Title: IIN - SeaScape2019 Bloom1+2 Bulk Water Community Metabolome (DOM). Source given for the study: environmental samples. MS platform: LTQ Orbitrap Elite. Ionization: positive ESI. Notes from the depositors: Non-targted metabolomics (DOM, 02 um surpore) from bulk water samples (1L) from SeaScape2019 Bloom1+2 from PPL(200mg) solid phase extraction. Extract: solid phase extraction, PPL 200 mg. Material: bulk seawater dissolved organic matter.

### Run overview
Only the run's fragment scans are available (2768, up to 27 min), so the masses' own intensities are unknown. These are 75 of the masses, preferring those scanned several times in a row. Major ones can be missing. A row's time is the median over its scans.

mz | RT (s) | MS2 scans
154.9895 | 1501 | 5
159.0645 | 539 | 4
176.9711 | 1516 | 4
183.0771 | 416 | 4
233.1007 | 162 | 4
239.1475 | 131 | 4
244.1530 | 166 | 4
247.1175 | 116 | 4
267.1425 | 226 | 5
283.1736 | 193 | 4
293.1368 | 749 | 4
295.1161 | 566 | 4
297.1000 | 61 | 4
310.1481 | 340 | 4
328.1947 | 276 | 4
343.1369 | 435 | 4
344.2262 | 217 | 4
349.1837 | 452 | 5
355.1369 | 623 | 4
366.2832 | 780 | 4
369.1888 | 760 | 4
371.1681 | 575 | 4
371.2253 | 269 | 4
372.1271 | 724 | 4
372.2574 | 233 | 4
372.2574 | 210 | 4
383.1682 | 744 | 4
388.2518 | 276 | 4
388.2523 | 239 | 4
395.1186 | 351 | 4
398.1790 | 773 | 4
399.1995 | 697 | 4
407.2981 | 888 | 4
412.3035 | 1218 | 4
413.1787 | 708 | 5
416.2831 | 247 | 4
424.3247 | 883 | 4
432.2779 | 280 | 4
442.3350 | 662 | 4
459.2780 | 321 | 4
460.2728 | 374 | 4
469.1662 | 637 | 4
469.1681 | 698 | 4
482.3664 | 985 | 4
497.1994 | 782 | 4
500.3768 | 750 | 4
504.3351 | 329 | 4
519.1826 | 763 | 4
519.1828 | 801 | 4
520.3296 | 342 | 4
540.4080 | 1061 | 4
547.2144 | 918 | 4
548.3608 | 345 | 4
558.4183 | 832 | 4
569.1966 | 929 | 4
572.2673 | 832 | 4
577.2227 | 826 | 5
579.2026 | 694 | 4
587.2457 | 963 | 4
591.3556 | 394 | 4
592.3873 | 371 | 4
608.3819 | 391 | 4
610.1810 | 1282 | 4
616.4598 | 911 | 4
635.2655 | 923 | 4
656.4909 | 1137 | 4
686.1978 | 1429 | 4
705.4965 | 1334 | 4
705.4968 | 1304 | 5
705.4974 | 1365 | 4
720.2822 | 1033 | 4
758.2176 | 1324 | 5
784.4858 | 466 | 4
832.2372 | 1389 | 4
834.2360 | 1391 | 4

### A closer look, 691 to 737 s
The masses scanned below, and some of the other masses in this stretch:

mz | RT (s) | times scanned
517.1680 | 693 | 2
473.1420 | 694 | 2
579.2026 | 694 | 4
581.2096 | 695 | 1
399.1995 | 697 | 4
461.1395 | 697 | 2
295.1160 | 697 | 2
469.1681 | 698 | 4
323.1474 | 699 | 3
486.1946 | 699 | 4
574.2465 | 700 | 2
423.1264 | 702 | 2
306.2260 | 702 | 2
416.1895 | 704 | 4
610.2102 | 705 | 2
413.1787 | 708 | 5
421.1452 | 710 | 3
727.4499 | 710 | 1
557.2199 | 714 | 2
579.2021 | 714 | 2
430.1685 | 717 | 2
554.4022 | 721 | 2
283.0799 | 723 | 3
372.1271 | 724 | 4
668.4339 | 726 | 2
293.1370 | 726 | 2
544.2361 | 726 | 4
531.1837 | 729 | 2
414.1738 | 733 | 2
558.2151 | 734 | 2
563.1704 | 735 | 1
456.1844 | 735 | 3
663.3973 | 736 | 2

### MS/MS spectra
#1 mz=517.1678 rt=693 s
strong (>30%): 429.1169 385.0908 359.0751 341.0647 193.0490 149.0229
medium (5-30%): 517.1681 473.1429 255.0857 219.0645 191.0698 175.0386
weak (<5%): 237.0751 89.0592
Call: Ion formula C26H29O11+; adduct and structure open. Estimated probability 0.95. Class: Carboxylic acids and derivatives.
Peaks: 89.0592 = C4H9O2+; 149.0229 = C8H5O3+; 175.0386 = C10H7O3+; 191.0698 = C11H11O3+; 193.0490 = C10H9O4+; 219.0645 = C12H11O4+; 237.0751 = C12H13O5+; 255.0857 = C12H15O6+; 341.0647 = C18H13O7+; 359.0751 = C18H15O8+; 385.0908 = C20H17O8+; 429.1169 = C22H21O9+ loss of C4H8O2; 473.1429 = C24H25O10+ loss of C2H4O; 517.1681 = precursor

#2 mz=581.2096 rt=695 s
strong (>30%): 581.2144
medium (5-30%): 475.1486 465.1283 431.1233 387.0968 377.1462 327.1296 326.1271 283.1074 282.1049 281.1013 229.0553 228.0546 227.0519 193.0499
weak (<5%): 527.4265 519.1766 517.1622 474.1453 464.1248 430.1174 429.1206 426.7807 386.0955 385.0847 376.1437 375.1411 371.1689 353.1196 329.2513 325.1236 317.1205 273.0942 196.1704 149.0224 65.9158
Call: Fragments with one fitting formula: 149.0224 C8H5O3+. Often a marker: 149.0224 (phthalate); isomers are possible.

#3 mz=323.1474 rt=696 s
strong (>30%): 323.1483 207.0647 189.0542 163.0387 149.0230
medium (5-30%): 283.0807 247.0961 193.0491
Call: Ion formula C17H23O6+; adduct and structure open. Estimated probability 0.93. Class: Benzene and substituted derivatives.
Peaks: 149.0230 = C8H5O3+; 163.0387 = C9H7O3+; 189.0542 = C11H9O3+; 193.0491 = C10H9O4+; 207.0647 = C11H11O4+; 247.0961 = C14H15O4+ loss of C3H8O2; 323.1483 = precursor

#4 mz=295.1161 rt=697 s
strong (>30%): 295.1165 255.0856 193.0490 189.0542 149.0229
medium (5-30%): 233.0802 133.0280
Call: Ion formula C15H19O6+; adduct and structure open. Estimated probability 0.99. Class: Benzene and substituted derivatives.
Peaks: 133.0280 = C8H5O2+; 149.0229 = C8H5O3+; 189.0542 = C11H9O3+; 193.0490 = C10H9O4+; 233.0802 = C13H13O4+ loss of C2H6O2; 255.0856 = C12H15O6+ loss of C3H4; 295.1165 = precursor

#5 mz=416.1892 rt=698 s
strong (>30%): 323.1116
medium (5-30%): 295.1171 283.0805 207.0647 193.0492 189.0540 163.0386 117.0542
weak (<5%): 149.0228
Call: Ion C19H30NO9+, likely [M+NH4]+ of C19H26O9; structure open. Estimated probability 0.93. Class: Benzene and substituted derivatives.
Peaks: 117.0542 = C5H9O3+; 149.0228 = C8H5O3+; 163.0386 = C9H7O3+; 189.0540 = C11H9O3+; 193.0492 = C10H9O4+; 207.0647 = C11H11O4+; 283.0805 = C13H15O7+; 295.1171 = C15H19O6+; 323.1116 = C16H19O7+

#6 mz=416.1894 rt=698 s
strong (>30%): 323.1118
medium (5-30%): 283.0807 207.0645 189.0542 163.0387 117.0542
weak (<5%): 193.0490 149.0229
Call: Ion C19H30NO9+, likely [M+NH4]+ of C19H26O9; structure open. Estimated probability 0.93. Class: Benzene and substituted derivatives.
Peaks: 117.0542 = C5H9O3+; 149.0229 = C8H5O3+; 163.0387 = C9H7O3+; 189.0542 = C11H9O3+; 193.0490 = C10H9O4+; 207.0645 = C11H11O4+; 283.0807 = C13H15O7+; 323.1118 = C16H19O7+

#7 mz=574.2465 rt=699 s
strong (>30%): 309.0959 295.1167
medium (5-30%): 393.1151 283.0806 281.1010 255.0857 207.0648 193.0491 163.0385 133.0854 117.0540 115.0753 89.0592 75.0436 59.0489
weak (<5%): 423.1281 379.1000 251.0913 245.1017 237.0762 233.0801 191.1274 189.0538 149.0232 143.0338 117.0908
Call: Ion C26H40NO13+, likely [M+NH4]+ of C26H36O13; structure open. Estimated probability 0.82.
Peaks: 59.0489 = C3H7O+; 75.0436 = C3H7O2+; 89.0592 = C4H9O2+; 115.0753 = C6H11O2+; 117.0540 = C5H9O3+; 117.0908 = C6H13O2+; 133.0854 = C6H13O3+; 163.0385 = C9H7O3+; 189.0538 = C11H9O3+; 193.0491 = C10H9O4+; 207.0648 = C11H11O4+; 233.0801 = C13H13O4+; 251.0913 = C13H15O5+; 255.0857 = C12H15O6+; 281.1010 = C14H17O6+; 283.0806 = C13H15O7+; 295.1167 = C15H19O6+; 309.0959 = C15H17O7+

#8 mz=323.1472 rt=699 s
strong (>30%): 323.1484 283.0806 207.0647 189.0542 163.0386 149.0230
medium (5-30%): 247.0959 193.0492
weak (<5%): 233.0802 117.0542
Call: Ion formula C17H23O6+; adduct and structure open. Estimated probability 0.93. Class: Benzene and substituted derivatives.
Peaks: 117.0542 = C5H9O3+; 149.0230 = C8H5O3+; 163.0386 = C9H7O3+; 189.0542 = C11H9O3+; 193.0492 = C10H9O4+; 207.0647 = C11H11O4+; 247.0959 = C14H15O4+ loss of C3H8O2; 323.1484 = precursor

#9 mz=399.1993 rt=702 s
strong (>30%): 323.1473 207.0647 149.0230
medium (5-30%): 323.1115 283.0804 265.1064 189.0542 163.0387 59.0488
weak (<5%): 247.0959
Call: Ion C20H31O8+, likely [M+H]+ of C20H30O8; structure open. Estimated probability 0.93. Class: Benzene and substituted derivatives.
Possible structures for C20H30O8 [M+H]+ (probability): bis[2-(2-hydroxypropoxy)propyl] benzene-1,4-dicarboxylate, CC(O)COC(C)COC(=O)c1ccc(C(=O)OCC(C)OCC(C)O)cc1 (0.21); CC(O)COCC(C)OC(=O)c1ccc(C(=O)OC(C)COCC(C)O)cc1 (0.08); bis[3-(3-hydroxypropoxy)propyl] benzene-1,4-dicarboxylate, O=C(OCCCOCCCO)c1ccc(C(=O)OCCCOCCCO)cc1 (0.06); bis[3-(3-hydroxypropoxy)propyl] benzene-1,3-dicarboxylate, O=C(OCCCOCCCO)c1cccc(C(=O)OCCCOCCCO)c1 (0.05); other (0.60)
Peaks: 59.0488 = C3H7O+; 149.0230 = C8H5O3+; 163.0387 = C9H7O3+; 189.0542 = C11H9O3+; 207.0647 = C11H11O4+; 265.1064 = C14H17O5+; 283.0804 = C13H15O7+; 323.1473 = C17H23O6+ loss of C3H8O2

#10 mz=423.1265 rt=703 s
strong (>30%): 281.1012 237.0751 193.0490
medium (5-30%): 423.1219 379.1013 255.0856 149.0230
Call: Ion formula probably C20H23O10+. Estimated probability 0.76.
Peaks: 149.0230 = C8H5O3+; 193.0490 = C10H9O4+; 237.0751 = C12H13O5+; 255.0856 = C12H15O6+; 281.1012 = C14H17O6+; 379.1013 = C18H19O9+ loss of C2H4O

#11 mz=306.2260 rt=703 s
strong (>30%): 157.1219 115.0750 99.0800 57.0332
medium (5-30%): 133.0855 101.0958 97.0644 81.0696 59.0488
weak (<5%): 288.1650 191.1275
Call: Ion C15H32NO5+, likely [M+NH4]+ of C15H28O5; structure open. Estimated probability 0.96.
Possible structures for C15H28O5 [M+NH4]+ (probability): C=CCOCC(C)OCC(C)OCC(C)OCC1CO1 (in silico) (0.09); C=CCOC(C)COC(C)COC(C)COCC1CO1 (0.04); other (0.87)
Peaks: 57.0332 = C3H5O+; 59.0488 = C3H7O+; 81.0696 = C6H9+; 97.0644 = C6H9O+; 99.0800 = C6H11O+; 101.0958 = C6H13O+; 115.0750 = C6H11O2+; 133.0855 = C6H13O3+; 157.1219 = C9H17O2+

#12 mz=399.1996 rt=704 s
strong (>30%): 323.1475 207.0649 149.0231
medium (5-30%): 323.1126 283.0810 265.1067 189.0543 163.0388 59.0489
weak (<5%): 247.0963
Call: Ion C20H31O8+, likely [M+H]+ of C20H30O8; structure open. Estimated probability 0.93. Class: Benzene and substituted derivatives.
Possible structures for C20H30O8 [M+H]+ (probability): bis[2-(2-hydroxypropoxy)propyl] benzene-1,4-dicarboxylate, CC(O)COC(C)COC(=O)c1ccc(C(=O)OCC(C)OCC(C)O)cc1 (0.21); CC(O)COCC(C)OC(=O)c1ccc(C(=O)OC(C)COCC(C)O)cc1 (0.08); bis[3-(3-hydroxypropoxy)propyl] benzene-1,4-dicarboxylate, O=C(OCCCOCCCO)c1ccc(C(=O)OCCCOCCCO)cc1 (0.06); bis[3-(3-hydroxypropoxy)propyl] benzene-1,3-dicarboxylate, O=C(OCCCOCCCO)c1cccc(C(=O)OCCCOCCCO)c1 (0.05); other (0.60)
Peaks: 59.0489 = C3H7O+; 149.0231 = C8H5O3+; 163.0388 = C9H7O3+; 189.0543 = C11H9O3+; 207.0649 = C11H11O4+; 265.1067 = C14H17O5+; 283.0810 = C13H15O7+; 323.1475 = C17H23O6+ loss of C3H8O2

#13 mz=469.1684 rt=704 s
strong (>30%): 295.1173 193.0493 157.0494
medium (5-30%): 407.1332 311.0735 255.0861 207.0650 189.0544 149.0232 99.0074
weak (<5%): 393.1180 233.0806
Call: Ion C22H29O11+, likely [M+H]+ of C22H28O11; structure open. Estimated probability 0.85.
Peaks: 99.0074 = C4H3O3+; 149.0232 = C8H5O3+; 157.0494 = C7H9O4+; 189.0544 = C11H9O3+; 193.0493 = C10H9O4+; 207.0650 = C11H11O4+; 233.0806 = C13H13O4+; 255.0861 = C12H15O6+; 295.1173 = C15H19O6+; 393.1180 = C19H21O9+ loss of C3H8O2; 407.1332 = C20H23O9+ loss of C2H6O2

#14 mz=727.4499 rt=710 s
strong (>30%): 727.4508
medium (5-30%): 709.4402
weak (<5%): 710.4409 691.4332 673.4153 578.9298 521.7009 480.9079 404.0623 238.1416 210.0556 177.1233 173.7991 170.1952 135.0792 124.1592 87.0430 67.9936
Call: Ion C41H63N2O9+, likely [M+H]+ of C41H62N2O9; structure open. Estimated probability 0.73.
Peaks: 87.0430 = C4H7O2+; 709.4402 = C41H61N2O8+ loss of H2O; 727.4508 = precursor

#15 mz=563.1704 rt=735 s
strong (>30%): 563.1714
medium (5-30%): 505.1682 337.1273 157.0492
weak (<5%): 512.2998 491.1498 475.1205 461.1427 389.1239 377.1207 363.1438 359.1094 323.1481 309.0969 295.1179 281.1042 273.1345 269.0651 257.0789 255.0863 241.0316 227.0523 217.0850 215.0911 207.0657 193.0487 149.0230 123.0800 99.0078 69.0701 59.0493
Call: Ion C25H32NaO13+, likely [M+Na]+ of C25H32O13; structure open. Estimated probability 0.87.
Peaks: 59.0493 = C3H7O+; 69.0701 = C5H9+; 99.0078 = C4H3O3+; 123.0800 = C8H11O+; 149.0230 = C8H5O3+; 157.0492 = C7H9O4+; 193.0487 = C10H9O4+; 215.0911 = C10H15O5+; 217.0850 = C13H13O3+; 227.0523 = C8H12NaO6+; 241.0316 = C8H10NaO7+; 255.0863 = C12H15O6+; 269.0651 = C12H13O7+; 309.0969 = C15H17O7+; 323.1481 = C17H23O6+; 337.1273 = C17H21O7+; 359.1094 = C17H20NaO7+; 363.1438 = C19H23O7+; 461.1427 = C23H25O10+; 491.1498 = C22H28NaO11+ loss of C3H4O2; 505.1682 = C25H29O11+; 563.1714 = precursor

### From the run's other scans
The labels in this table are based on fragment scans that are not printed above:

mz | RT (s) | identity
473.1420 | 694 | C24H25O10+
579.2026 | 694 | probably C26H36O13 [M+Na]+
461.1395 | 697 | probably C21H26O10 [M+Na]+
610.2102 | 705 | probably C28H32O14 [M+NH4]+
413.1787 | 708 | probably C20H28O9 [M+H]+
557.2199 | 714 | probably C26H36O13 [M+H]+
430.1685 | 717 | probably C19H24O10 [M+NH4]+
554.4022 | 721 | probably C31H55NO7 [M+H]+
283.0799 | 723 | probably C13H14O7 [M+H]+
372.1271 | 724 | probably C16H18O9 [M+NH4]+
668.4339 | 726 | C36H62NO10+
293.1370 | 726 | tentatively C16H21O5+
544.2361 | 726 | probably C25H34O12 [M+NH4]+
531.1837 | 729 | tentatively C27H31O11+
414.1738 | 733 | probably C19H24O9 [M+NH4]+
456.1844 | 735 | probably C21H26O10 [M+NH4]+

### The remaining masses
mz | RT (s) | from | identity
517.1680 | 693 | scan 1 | C26H29O11+
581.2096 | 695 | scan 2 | unlabelled
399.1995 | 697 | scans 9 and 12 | probably C20H30O8 [M+H]+
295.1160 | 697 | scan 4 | C15H19O6+
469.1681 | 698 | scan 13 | probably C22H28O11 [M+H]+
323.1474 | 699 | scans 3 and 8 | C17H23O6+
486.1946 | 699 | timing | probably [M+NH4]+ of the molecule that gives 469.1681 (C22H28O11)
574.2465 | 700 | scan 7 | probably C26H36O13 [M+NH4]+
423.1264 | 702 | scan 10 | tentatively C20H23O10+
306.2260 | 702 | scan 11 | probably C15H28O5 [M+NH4]+
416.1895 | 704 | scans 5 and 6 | probably C19H26O9 [M+NH4]+
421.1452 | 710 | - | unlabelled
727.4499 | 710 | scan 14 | probably C41H62N2O9 [M+H]+
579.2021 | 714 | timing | probably [M+Na]+ of the molecule that gives 557.2199 (C26H36O13)
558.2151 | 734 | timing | probably [M+NH4]+ of the molecule that gives 563.1704 (C25H32O13)
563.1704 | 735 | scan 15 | probably C25H32O13 [M+Na]+
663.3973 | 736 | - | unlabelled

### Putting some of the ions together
- At 698 s, 2 masses probably come from one molecule, C22H28O11: 469.1681 [M+H]+ and 486.1946 [M+NH4]+.
- At 714 s, 2 masses probably come from one molecule, C26H36O13: 557.2199 [M+H]+ and 579.2021 [M+Na]+.
- At 735 s, 2 masses probably come from one molecule, C25H32O13: 563.1704 [M+Na]+ and 558.2151 [M+NH4]+.